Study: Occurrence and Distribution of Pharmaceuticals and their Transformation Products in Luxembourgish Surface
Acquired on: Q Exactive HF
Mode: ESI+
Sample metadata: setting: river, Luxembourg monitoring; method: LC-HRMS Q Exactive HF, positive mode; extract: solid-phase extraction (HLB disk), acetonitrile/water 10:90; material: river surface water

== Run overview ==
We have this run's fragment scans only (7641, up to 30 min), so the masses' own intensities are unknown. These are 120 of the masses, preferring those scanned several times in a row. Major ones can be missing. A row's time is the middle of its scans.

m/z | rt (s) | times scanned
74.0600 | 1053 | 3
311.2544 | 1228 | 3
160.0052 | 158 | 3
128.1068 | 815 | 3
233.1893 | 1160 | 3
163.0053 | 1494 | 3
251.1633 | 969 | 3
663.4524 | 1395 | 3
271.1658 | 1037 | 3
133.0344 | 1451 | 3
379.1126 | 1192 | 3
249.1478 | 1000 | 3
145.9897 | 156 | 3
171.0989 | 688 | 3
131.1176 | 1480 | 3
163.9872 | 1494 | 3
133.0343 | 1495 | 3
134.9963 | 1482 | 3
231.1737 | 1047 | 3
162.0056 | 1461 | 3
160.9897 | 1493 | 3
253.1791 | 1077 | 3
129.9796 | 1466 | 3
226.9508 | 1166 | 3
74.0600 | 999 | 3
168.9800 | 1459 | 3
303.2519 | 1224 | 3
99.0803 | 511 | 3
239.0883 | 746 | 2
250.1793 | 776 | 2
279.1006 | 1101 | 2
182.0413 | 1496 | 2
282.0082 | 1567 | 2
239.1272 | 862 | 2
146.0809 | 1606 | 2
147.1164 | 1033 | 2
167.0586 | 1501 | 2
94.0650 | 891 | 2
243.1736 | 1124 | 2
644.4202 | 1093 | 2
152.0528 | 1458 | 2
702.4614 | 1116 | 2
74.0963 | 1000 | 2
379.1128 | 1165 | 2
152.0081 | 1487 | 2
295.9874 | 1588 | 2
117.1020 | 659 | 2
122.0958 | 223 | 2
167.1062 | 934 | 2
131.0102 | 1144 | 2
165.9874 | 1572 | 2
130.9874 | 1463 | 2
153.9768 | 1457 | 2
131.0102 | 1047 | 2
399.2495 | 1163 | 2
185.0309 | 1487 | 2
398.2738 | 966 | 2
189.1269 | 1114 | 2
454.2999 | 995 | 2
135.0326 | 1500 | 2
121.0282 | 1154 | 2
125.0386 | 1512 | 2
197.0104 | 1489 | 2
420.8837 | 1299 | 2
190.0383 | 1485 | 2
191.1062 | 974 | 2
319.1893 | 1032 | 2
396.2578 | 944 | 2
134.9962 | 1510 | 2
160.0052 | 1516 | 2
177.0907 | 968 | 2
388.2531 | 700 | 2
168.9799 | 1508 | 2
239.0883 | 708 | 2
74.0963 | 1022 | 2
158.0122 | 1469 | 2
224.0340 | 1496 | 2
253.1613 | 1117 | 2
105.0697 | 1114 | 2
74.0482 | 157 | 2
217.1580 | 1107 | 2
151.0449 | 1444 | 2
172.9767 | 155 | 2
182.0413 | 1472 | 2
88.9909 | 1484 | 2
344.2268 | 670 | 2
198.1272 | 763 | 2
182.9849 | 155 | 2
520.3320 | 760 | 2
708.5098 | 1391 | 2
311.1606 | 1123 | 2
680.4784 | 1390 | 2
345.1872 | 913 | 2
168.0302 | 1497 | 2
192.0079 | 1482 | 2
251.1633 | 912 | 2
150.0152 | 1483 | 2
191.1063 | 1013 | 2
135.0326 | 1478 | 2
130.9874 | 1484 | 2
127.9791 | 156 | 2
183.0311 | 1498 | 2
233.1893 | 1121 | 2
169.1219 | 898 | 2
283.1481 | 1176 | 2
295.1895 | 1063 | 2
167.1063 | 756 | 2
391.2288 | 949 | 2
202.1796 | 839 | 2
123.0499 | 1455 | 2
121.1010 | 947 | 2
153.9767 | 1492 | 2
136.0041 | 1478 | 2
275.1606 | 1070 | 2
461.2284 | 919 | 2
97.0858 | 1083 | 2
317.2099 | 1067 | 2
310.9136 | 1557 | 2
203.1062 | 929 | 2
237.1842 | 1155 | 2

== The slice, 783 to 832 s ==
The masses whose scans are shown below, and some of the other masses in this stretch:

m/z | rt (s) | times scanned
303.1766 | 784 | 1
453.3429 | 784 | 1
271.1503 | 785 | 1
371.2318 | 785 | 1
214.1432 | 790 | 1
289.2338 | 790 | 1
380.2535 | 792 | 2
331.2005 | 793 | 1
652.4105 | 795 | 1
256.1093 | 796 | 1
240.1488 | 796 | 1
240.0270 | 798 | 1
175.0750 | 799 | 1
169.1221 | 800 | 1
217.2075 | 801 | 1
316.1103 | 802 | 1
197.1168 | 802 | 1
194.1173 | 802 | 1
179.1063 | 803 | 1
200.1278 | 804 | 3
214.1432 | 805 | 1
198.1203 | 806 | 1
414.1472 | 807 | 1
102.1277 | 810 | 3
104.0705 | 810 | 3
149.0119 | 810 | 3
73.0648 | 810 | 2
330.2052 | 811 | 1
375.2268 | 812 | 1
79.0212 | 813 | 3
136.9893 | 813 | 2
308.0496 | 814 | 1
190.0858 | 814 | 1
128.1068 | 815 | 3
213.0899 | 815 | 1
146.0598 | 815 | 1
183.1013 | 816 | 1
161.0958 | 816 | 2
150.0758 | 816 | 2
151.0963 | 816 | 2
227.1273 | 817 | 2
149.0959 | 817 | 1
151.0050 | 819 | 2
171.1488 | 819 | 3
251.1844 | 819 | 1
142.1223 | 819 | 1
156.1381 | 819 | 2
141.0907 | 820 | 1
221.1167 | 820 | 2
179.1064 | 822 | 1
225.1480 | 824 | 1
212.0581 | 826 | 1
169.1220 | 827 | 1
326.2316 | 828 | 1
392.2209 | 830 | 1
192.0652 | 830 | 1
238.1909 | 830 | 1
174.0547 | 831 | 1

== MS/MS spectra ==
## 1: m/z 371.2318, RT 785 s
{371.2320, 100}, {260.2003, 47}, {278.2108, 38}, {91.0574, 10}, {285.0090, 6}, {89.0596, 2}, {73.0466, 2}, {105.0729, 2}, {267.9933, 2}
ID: By mass alone: 89.0596 C4H9O2+. Tentative formulas, best first: C22H31N2O3+, score 0.19.

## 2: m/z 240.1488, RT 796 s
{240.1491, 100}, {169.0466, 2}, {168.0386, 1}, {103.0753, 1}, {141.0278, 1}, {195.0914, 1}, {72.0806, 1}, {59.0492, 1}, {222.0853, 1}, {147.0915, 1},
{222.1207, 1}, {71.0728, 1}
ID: Mass differences fit C2H7N to 195.0914. By mass alone: 147.0915 C9H11N2+, 72.0806 C4H10N+, 59.0492 C3H7O+.

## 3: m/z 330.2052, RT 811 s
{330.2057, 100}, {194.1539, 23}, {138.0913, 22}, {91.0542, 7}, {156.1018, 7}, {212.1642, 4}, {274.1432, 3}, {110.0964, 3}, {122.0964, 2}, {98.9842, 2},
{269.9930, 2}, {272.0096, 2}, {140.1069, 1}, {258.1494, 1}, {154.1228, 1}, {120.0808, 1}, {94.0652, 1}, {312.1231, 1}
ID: C20H28NO3+; most likely C20H28NO3 as [M]+. No structure assigned.
Ranked candidates for C20H28NO3 [M]+: CCCC[N+]1(C)C2CC(OC(=O)Cc3ccccc3)CC1C1OC12: 0.10; CC(C)C[N+]1(C)C2CC(OC(=O)Cc3ccccc3)CC1C1OC12 (in silico): 0.06; something else: 0.84
Fragment ions: 91.0542: C7H7+; 94.0652: C6H8N+; 110.0964: C7H12N+; 120.0808: C8H10N+; 122.0964: C8H12N+; 138.0913: C8H12NO+ (loss of C12H16O2); 140.1069: C8H14NO+ (loss of C12H14O2); 154.1228: C9H16NO+ (loss of C11H12O2); 156.1018: C8H14NO2+ (loss of C12H14O); 194.1539: C12H20NO+ (loss of C8H8O2); 212.1642: C12H22NO2+ (loss of C8H6O); 258.1494: C16H20NO2+ (loss of C4H8O); 274.1432: C16H20NO3+ (loss of C4H8); 330.2057: C20H28NO3+ precursor

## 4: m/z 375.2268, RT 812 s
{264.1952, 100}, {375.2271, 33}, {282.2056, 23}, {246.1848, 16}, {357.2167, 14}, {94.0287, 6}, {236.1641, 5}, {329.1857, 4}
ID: Mass differences fit H2O to 357.2167, C5H7NO3 to 246.1848. Tentative formulas, best first: C21H31N2O4+, score 0.78. The first would be C21H30N2O4 as [M+H]+. If C21H31N2O4+: peaks explained: 357.2167 C21H29N2O3+, 329.1857 C19H25N2O3+, 282.2056 C16H28NO3+, 264.1952 C16H26NO2+, 246.1848 C16H24NO+, 236.1641 C14H22NO2+, 94.0287 C5H4NO+.

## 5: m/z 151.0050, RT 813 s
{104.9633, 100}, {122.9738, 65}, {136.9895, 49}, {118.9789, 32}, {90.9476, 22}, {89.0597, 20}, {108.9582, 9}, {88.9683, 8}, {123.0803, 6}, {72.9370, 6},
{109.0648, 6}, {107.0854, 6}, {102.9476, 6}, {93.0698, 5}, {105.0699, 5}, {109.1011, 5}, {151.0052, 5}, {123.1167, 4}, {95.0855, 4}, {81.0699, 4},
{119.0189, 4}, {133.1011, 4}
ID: Reads as inorganic or metal-containing ion.

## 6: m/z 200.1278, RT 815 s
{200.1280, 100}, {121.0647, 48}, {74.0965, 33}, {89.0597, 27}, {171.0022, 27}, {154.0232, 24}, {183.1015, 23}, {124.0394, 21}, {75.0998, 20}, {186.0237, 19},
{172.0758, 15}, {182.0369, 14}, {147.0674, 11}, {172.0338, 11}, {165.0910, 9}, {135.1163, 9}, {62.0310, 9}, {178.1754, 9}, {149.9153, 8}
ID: Ion formula probably C10H18NO3+.

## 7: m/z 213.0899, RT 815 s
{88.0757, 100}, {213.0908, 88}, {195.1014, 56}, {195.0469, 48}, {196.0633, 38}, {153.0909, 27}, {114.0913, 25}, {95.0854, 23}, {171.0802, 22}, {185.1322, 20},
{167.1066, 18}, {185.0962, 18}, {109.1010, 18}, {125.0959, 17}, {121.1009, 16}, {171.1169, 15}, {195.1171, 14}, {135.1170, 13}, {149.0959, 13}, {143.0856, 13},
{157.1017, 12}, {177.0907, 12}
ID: Ion formula probably C14H13O2+. This spectrum alone may not be enough to confirm it.

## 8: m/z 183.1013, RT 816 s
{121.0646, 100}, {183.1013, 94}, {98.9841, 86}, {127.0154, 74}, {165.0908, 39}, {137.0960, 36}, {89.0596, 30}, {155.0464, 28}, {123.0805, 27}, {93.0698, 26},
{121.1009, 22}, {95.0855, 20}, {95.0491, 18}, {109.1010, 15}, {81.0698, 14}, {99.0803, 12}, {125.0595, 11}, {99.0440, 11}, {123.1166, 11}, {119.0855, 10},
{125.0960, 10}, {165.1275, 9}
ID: C10H15O3+; most likely C10H14O3 as [M+H]+. No structure assigned.
Fragment ions: 81.0698: C6H9+ (loss of C4H6O3); 89.0596: C4H9O2+ (loss of C6H6O); 93.0698: C7H9+ (loss of C3H6O3); 95.0491: C6H7O+ (loss of C4H8O2); 95.0855: C7H11+ (loss of C3H4O3); 99.0440: C5H7O2+ (loss of C5H8O); 99.0803: C6H11O+ (loss of C4H4O2); 109.1010: C8H13+ (loss of C2H2O3); 119.0855: C9H11+ (loss of CH2O2 + H2O); 121.0646: C8H9O+ (loss of C2H6O2); 121.1009: C9H13+ (loss of CH2O3); 123.0805: C8H11O+ (loss of C2H4O2); 125.0595: C7H9O2+ (loss of C3H6O); 125.0960: C8H13O+ (loss of C2H2O2); 137.0960: C9H13O+ (loss of CH2O2); 165.0908: C10H13O2+ (loss of H2O); 183.1013: C10H15O3+ precursor

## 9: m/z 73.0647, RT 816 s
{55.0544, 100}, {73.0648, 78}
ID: C4H9O+; most likely C4H8O as [M+H]+. No structure assigned. Class: Organooxygen compounds.
Ranked candidates for C4H8O [M+H]+: Butanone, CCC(C)=O: 0.47; 2-methylpropanal, CC(C)C=O: 0.11; something else: 0.42
Fragment ions: 55.0544: C4H7+ (loss of H2O); 73.0648: C4H9O+ precursor

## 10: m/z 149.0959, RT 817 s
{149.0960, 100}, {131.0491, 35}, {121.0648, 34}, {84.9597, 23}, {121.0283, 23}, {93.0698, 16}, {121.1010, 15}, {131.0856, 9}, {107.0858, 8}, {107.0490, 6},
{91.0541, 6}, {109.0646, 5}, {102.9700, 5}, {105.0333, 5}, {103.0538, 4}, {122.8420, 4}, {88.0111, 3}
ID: The ion is C10H13O+.
Fragment ions: 91.0541: C7H7+ (loss of C3H6O); 93.0698: C7H9+ (loss of C3H4O); 103.0538: C8H7+ (loss of C2H6O); 105.0333: C7H5O+ (loss of C3H8); 107.0490: C7H7O+ (loss of C3H6); 107.0858: C8H11+ (loss of C2H2O); 109.0646: C7H9O+ (loss of C3H4); 121.0648: C8H9O+ (loss of C2H4); 121.1010: C9H13+ (loss of CO); 131.0856: C10H11+ (loss of H2O); 149.0960: C10H13O+ precursor

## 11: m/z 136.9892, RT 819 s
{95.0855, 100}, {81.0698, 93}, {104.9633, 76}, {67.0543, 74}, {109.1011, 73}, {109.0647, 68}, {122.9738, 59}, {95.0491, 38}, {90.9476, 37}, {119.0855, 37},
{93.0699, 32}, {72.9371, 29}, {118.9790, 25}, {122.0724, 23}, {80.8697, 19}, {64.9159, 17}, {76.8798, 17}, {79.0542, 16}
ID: Reads as iron adduct ion (FeC2H9O3+). This scan alone may not settle the call.

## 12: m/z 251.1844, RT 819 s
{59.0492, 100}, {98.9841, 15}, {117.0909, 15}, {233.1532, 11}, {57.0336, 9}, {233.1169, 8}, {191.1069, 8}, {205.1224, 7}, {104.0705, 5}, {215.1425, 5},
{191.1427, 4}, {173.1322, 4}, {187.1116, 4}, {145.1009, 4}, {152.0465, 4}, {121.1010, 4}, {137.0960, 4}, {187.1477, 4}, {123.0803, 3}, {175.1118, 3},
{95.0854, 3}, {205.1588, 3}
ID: C12H27O5+; most likely C12H26O5 as [M+H]+. No structure assigned. Class: Organooxygen compounds.
Ranked candidates for C12H26O5 [M+H]+: Tetrapropylene glycol, CC(O)COC(C)COC(C)COC(C)CO: 0.49; something else: 0.51
Fragment ions: 57.0336: C3H5O+; 59.0492: C3H7O+ (loss of C9H20O4); 117.0909: C6H13O2+ (loss of C6H14O3)

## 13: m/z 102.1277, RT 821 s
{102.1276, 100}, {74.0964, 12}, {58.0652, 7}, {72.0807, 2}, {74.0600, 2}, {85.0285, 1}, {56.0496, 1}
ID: Likely Triethylamine, CCN(CC)CC (C6H15N, [M+H]+).
Ranked candidates for C6H15N [M+H]+: Triethylamine, CCN(CC)CC: 0.77; something else: 0.23
Fragment ions: 58.0652: C3H8N+ (loss of C3H8); 72.0807: C4H10N+ (loss of C2H6); 74.0964: C4H12N+ (loss of C2H4); 102.1276: C6H16N+ precursor

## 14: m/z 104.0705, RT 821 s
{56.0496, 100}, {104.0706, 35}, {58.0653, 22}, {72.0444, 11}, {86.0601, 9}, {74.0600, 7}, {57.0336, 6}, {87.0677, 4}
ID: The ion is C4H10NO2+. May be an in-source fragment.
Fragment ions: 56.0496: C3H6N+ (loss of CH4O2); 57.0336: C3H5O+ (loss of CH5NO); 58.0653: C3H8N+ (loss of CH2O2); 72.0444: C3H6NO+ (loss of CH4O); 74.0600: C3H8NO+ (loss of CH2O); 86.0601: C4H8NO+ (loss of H2O); 104.0706: C4H10NO2+ precursor

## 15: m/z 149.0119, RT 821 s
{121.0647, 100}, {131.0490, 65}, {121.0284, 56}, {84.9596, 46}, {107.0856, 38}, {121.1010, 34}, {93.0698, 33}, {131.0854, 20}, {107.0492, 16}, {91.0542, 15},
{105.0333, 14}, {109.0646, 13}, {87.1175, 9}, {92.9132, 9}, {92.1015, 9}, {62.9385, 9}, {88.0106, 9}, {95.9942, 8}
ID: Unassigned.

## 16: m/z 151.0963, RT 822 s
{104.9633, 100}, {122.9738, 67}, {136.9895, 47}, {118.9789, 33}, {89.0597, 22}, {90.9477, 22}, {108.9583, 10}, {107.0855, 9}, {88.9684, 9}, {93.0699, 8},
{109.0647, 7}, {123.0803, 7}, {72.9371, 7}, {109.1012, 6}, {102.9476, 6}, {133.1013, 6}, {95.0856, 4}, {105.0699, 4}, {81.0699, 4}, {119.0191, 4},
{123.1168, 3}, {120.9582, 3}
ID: C6H15O4+; most likely C6H14O4 as [M+H]+. No structure assigned. Some main peaks are unassigned, so the spectrum may be mixed.

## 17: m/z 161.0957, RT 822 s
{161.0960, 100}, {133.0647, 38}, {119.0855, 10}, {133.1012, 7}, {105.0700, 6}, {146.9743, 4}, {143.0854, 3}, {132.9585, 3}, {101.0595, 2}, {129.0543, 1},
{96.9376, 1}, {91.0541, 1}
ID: The ion is C11H13O+.
Fragment ions: 105.0700: C8H9+ (loss of C3H4O); 119.0855: C9H11+ (loss of C2H2O); 133.0647: C9H9O+ (loss of C2H4); 133.1012: C10H13+ (loss of CO); 143.0854: C11H11+ (loss of H2O); 161.0960: C11H13O+ precursor

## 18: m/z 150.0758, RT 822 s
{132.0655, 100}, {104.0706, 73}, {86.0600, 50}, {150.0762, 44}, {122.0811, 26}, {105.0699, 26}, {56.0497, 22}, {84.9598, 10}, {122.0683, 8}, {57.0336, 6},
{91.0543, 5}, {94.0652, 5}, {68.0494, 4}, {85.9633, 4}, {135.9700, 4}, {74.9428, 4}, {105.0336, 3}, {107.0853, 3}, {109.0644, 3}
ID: C5H12NO4+; most likely C5H11NO4 as [M+H]+. No structure assigned.
Ranked candidates for C5H11NO4 [M+H]+: N-[1,3-dihydroxy-2-(hydroxymethyl)propan-2-yl]formamide, O=CNC(CO)(CO)CO: 0.48; N-(2,3,4-trihydroxybutyl)formamide, O=CNCC(O)C(O)CO: 0.10; something else: 0.42
Fragment ions: 56.0497: C3H6N+ (loss of C2H6O4); 57.0336: C3H5O+ (loss of C2H7NO3); 68.0494: C4H6N+; 86.0600: C4H8NO+ (loss of CH2O2 + H2O); 104.0706: C4H10NO2+ (loss of CH2O2); 122.0811: C4H12NO3+ (loss of CO); 132.0655: C5H10NO3+ (loss of H2O); 150.0762: C5H12NO4+ precursor

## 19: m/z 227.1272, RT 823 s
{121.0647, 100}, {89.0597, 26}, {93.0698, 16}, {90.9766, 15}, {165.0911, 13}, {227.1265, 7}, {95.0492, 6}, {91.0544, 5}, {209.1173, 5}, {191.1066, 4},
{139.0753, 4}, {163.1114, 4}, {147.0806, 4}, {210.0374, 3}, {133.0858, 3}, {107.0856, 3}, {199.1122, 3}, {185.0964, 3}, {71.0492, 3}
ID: C12H19O4+; most likely C12H18O4 as [M+H]+. No structure assigned.
Ranked candidates for C12H18O4 [M+H]+: 2-[2-(2-phenoxyethoxy)ethoxy]ethanol, OCCOCCOCCOc1ccccc1: 0.41; something else: 0.59
Fragment ions: 89.0597: C4H9O2+ (loss of C8H10O2); 91.0544: C7H7+ (loss of C5H12O4); 93.0698: C7H9+ (loss of C5H10O4); 95.0492: C6H7O+ (loss of C6H12O3); 121.0647: C8H9O+ (loss of C4H10O3); 165.0911: C10H13O2+ (loss of C2H6O2); 209.1173: C12H17O3+ (loss of H2O); 227.1265: C12H19O4+ precursor

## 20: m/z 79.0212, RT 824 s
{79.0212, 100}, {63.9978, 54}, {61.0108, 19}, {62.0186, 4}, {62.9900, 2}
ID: Best structure, with high confidence: Dimethyl sulfoxide, C[S+](C)[O-] (C2H6OS, [M+H]+).
Ranked candidates for C2H6OS [M+H]+: Dimethyl sulfoxide, C[S+](C)[O-]: 0.90; something else: 0.10
Fragment ions: 61.0108: C2H5S+ (loss of H2O); 79.0212: C2H7OS+ precursor

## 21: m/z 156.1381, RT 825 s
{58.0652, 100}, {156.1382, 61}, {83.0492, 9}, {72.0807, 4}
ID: Tentatively Triacetonamine, CC1(C)CC(=O)CC(C)(C)N1 or a related isomer (C9H17NO, [M+H]+). Class: Piperidines.
Ranked candidates for C9H17NO [M+H]+: Triacetonamine, CC1(C)CC(=O)CC(C)(C)N1: 0.45; something else: 0.55
Fragment ions: 58.0652: C3H8N+ (loss of C6H10O); 72.0807: C4H10N+ (loss of C5H8O); 83.0492: C5H7O+ (loss of C4H11N); 156.1382: C9H18NO+ precursor

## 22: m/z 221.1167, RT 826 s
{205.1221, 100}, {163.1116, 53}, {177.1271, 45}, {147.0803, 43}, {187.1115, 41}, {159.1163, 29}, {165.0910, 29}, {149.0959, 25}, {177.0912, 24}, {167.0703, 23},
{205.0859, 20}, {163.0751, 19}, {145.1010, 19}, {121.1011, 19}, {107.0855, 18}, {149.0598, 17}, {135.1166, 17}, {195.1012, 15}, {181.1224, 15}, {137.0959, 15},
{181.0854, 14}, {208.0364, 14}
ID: The ion is C13H17O3+.
Fragment ions: 107.0855: C8H11+ (loss of C5H6O3); 121.1011: C9H13+ (loss of C4H4O3); 135.1166: C10H15+ (loss of C3H2O3); 137.0959: C9H13O+ (loss of C4H4O2); 145.1010: C11H13+ (loss of C2H4O3); 147.0803: C10H11O+ (loss of C3H6O2); 149.0598: C9H9O2+ (loss of C4H8O); 149.0959: C10H13O+ (loss of C3H4O2); 159.1163: C12H15+ (loss of CH2O3); 163.0751: C10H11O2+ (loss of C3H6O); 163.1116: C11H15O+ (loss of C2H2O2); 165.0910: C10H13O2+ (loss of C3H4O); 167.0703: C9H11O3+ (loss of C4H6); 177.0912: C11H13O2+ (loss of C2H4O); 177.1271: C12H17O+ (loss of CO2); 181.0854: C10H13O3+ (loss of C3H4); 195.1012: C11H15O3+ (loss of C2H2); 205.0859: C12H13O3+ (loss of CH4)

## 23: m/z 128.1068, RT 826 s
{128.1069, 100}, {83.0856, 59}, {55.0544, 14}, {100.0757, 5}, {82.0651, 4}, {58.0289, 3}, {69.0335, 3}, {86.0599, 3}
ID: The ion is C7H14NO+.
Fragment ions: 55.0544: C4H7+ (loss of C3H7NO); 58.0289: C2H4NO+ (loss of C5H10); 69.0335: C4H5O+ (loss of C3H9N); 82.0651: C5H8N+ (loss of C2H6O); 83.0856: C6H11+ (loss of CH3NO); 86.0599: C4H8NO+ (loss of C3H6); 100.0757: C5H10NO+ (loss of C2H4); 128.1069: C7H14NO+ precursor

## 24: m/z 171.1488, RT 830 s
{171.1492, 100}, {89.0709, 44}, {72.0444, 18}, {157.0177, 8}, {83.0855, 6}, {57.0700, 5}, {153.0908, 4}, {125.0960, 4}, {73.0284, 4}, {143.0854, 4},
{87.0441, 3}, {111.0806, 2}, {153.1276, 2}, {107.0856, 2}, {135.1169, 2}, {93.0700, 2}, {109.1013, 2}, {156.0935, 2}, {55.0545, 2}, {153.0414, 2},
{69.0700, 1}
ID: Tentatively 3-Cyclohexyl-1,1-dimethylurea, CN(C)C(=O)NC1CCCCC1 (C9H18N2O, [M+H]+).
Ranked candidates for C9H18N2O [M+H]+: 3-Cyclohexyl-1,1-dimethylurea, CN(C)C(=O)NC1CCCCC1: 0.61; something else: 0.39
Fragment ions: 57.0700: C4H9+ (loss of C5H10N2O); 72.0444: C3H6NO+ (loss of C6H13N); 83.0855: C6H11+ (loss of C3H8N2O); 89.0709: C3H9N2O+ (loss of C6H10); 93.0700: C7H9+; 107.0856: C8H11+; 111.0806: C7H11O+ (loss of C2H8N2); 125.0960: C8H13O+ (loss of CH6N2); 171.1492: C9H19N2O+ precursor

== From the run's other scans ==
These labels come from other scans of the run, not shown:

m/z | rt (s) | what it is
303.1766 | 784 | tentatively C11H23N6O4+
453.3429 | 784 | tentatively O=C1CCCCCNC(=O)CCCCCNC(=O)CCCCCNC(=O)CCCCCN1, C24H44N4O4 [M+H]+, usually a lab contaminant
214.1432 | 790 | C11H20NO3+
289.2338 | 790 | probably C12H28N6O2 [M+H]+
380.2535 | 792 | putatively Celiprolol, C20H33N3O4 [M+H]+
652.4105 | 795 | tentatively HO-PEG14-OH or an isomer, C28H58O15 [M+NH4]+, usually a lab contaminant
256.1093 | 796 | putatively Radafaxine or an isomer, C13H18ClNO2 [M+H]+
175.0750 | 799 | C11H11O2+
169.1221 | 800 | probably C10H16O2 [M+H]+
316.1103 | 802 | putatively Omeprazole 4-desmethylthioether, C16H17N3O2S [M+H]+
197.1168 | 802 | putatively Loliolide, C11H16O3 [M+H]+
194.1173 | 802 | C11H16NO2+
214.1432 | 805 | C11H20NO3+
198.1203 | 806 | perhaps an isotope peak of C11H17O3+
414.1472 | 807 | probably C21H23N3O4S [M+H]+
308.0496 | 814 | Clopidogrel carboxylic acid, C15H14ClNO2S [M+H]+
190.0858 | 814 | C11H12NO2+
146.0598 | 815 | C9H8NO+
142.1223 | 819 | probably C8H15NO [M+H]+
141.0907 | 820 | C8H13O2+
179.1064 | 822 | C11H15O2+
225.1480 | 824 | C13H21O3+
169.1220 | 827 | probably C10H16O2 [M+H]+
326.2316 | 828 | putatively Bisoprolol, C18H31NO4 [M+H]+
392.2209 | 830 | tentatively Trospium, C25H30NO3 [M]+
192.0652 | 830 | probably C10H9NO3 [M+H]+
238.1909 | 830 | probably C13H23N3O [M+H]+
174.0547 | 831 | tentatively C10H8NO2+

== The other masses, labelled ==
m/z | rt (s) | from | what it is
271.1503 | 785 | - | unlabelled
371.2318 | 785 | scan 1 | unlabelled
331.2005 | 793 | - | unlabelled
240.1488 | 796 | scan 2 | unlabelled
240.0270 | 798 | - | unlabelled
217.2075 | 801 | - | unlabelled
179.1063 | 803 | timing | probably [M+H-H2O]+ of the molecule that gives 197.1168 (putatively Loliolide)
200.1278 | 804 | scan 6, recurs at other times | tentatively C10H18NO3+ (perhaps background, or a peak's tail)
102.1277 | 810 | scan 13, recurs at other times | likely Triethylamine, C6H15N [M+H]+, usually a lab contaminant (perhaps background, or a peak's tail)
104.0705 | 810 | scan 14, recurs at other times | C4H10NO2+ (perhaps background, or a peak's tail)
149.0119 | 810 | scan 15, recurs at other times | unlabelled (perhaps background, or a peak's tail)
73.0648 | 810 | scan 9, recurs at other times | probably C4H8O [M+H]+ (perhaps background, or a peak's tail)
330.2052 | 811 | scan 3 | probably C20H28NO3 [M]+
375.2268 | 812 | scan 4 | unlabelled
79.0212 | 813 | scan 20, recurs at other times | Dimethyl sulfoxide, C2H6OS [M+H]+, usually a lab contaminant (perhaps background, or a peak's tail)
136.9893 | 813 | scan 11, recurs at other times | probably an iron adduct ion (perhaps background, or a peak's tail)
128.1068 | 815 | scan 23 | C7H14NO+
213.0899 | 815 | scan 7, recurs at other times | tentatively C14H13O2+ (perhaps background, or a peak's tail)
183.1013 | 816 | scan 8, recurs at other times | probably C10H14O3 [M+H]+ (perhaps background, or a peak's tail)
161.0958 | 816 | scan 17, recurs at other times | C11H13O+ (perhaps background, or a peak's tail)
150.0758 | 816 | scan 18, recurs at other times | probably C5H11NO4 [M+H]+ (perhaps background, or a peak's tail)
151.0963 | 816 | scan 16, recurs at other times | probably C6H14O4 [M+H]+ (the spectrum may be mixed) (perhaps background, or a peak's tail)
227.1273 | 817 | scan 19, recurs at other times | probably C12H18O4 [M+H]+ (perhaps background, or a peak's tail)
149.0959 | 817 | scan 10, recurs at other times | C10H13O+ (perhaps background, or a peak's tail)
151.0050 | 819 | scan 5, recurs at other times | probably an inorganic or metal-containing ion (perhaps background, or a peak's tail)
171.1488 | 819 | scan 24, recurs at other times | tentatively 3-Cyclohexyl-1,1-dimethylurea, C9H18N2O [M+H]+ (perhaps background, or a peak's tail)
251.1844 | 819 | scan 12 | probably C12H26O5 [M+H]+
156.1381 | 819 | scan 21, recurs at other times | tentatively Triacetonamine or an isomer, C9H17NO [M+H]+, usually a lab contaminant (perhaps background, or a peak's tail)
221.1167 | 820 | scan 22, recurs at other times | C13H17O3+ (perhaps background, or a peak's tail)
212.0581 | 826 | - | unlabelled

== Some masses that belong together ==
- At 802 s, 2 masses probably come from one molecule, putatively Loliolide (C11H16O3): 197.1168 [M+H]+ and 179.1063 [M+H-H2O]+.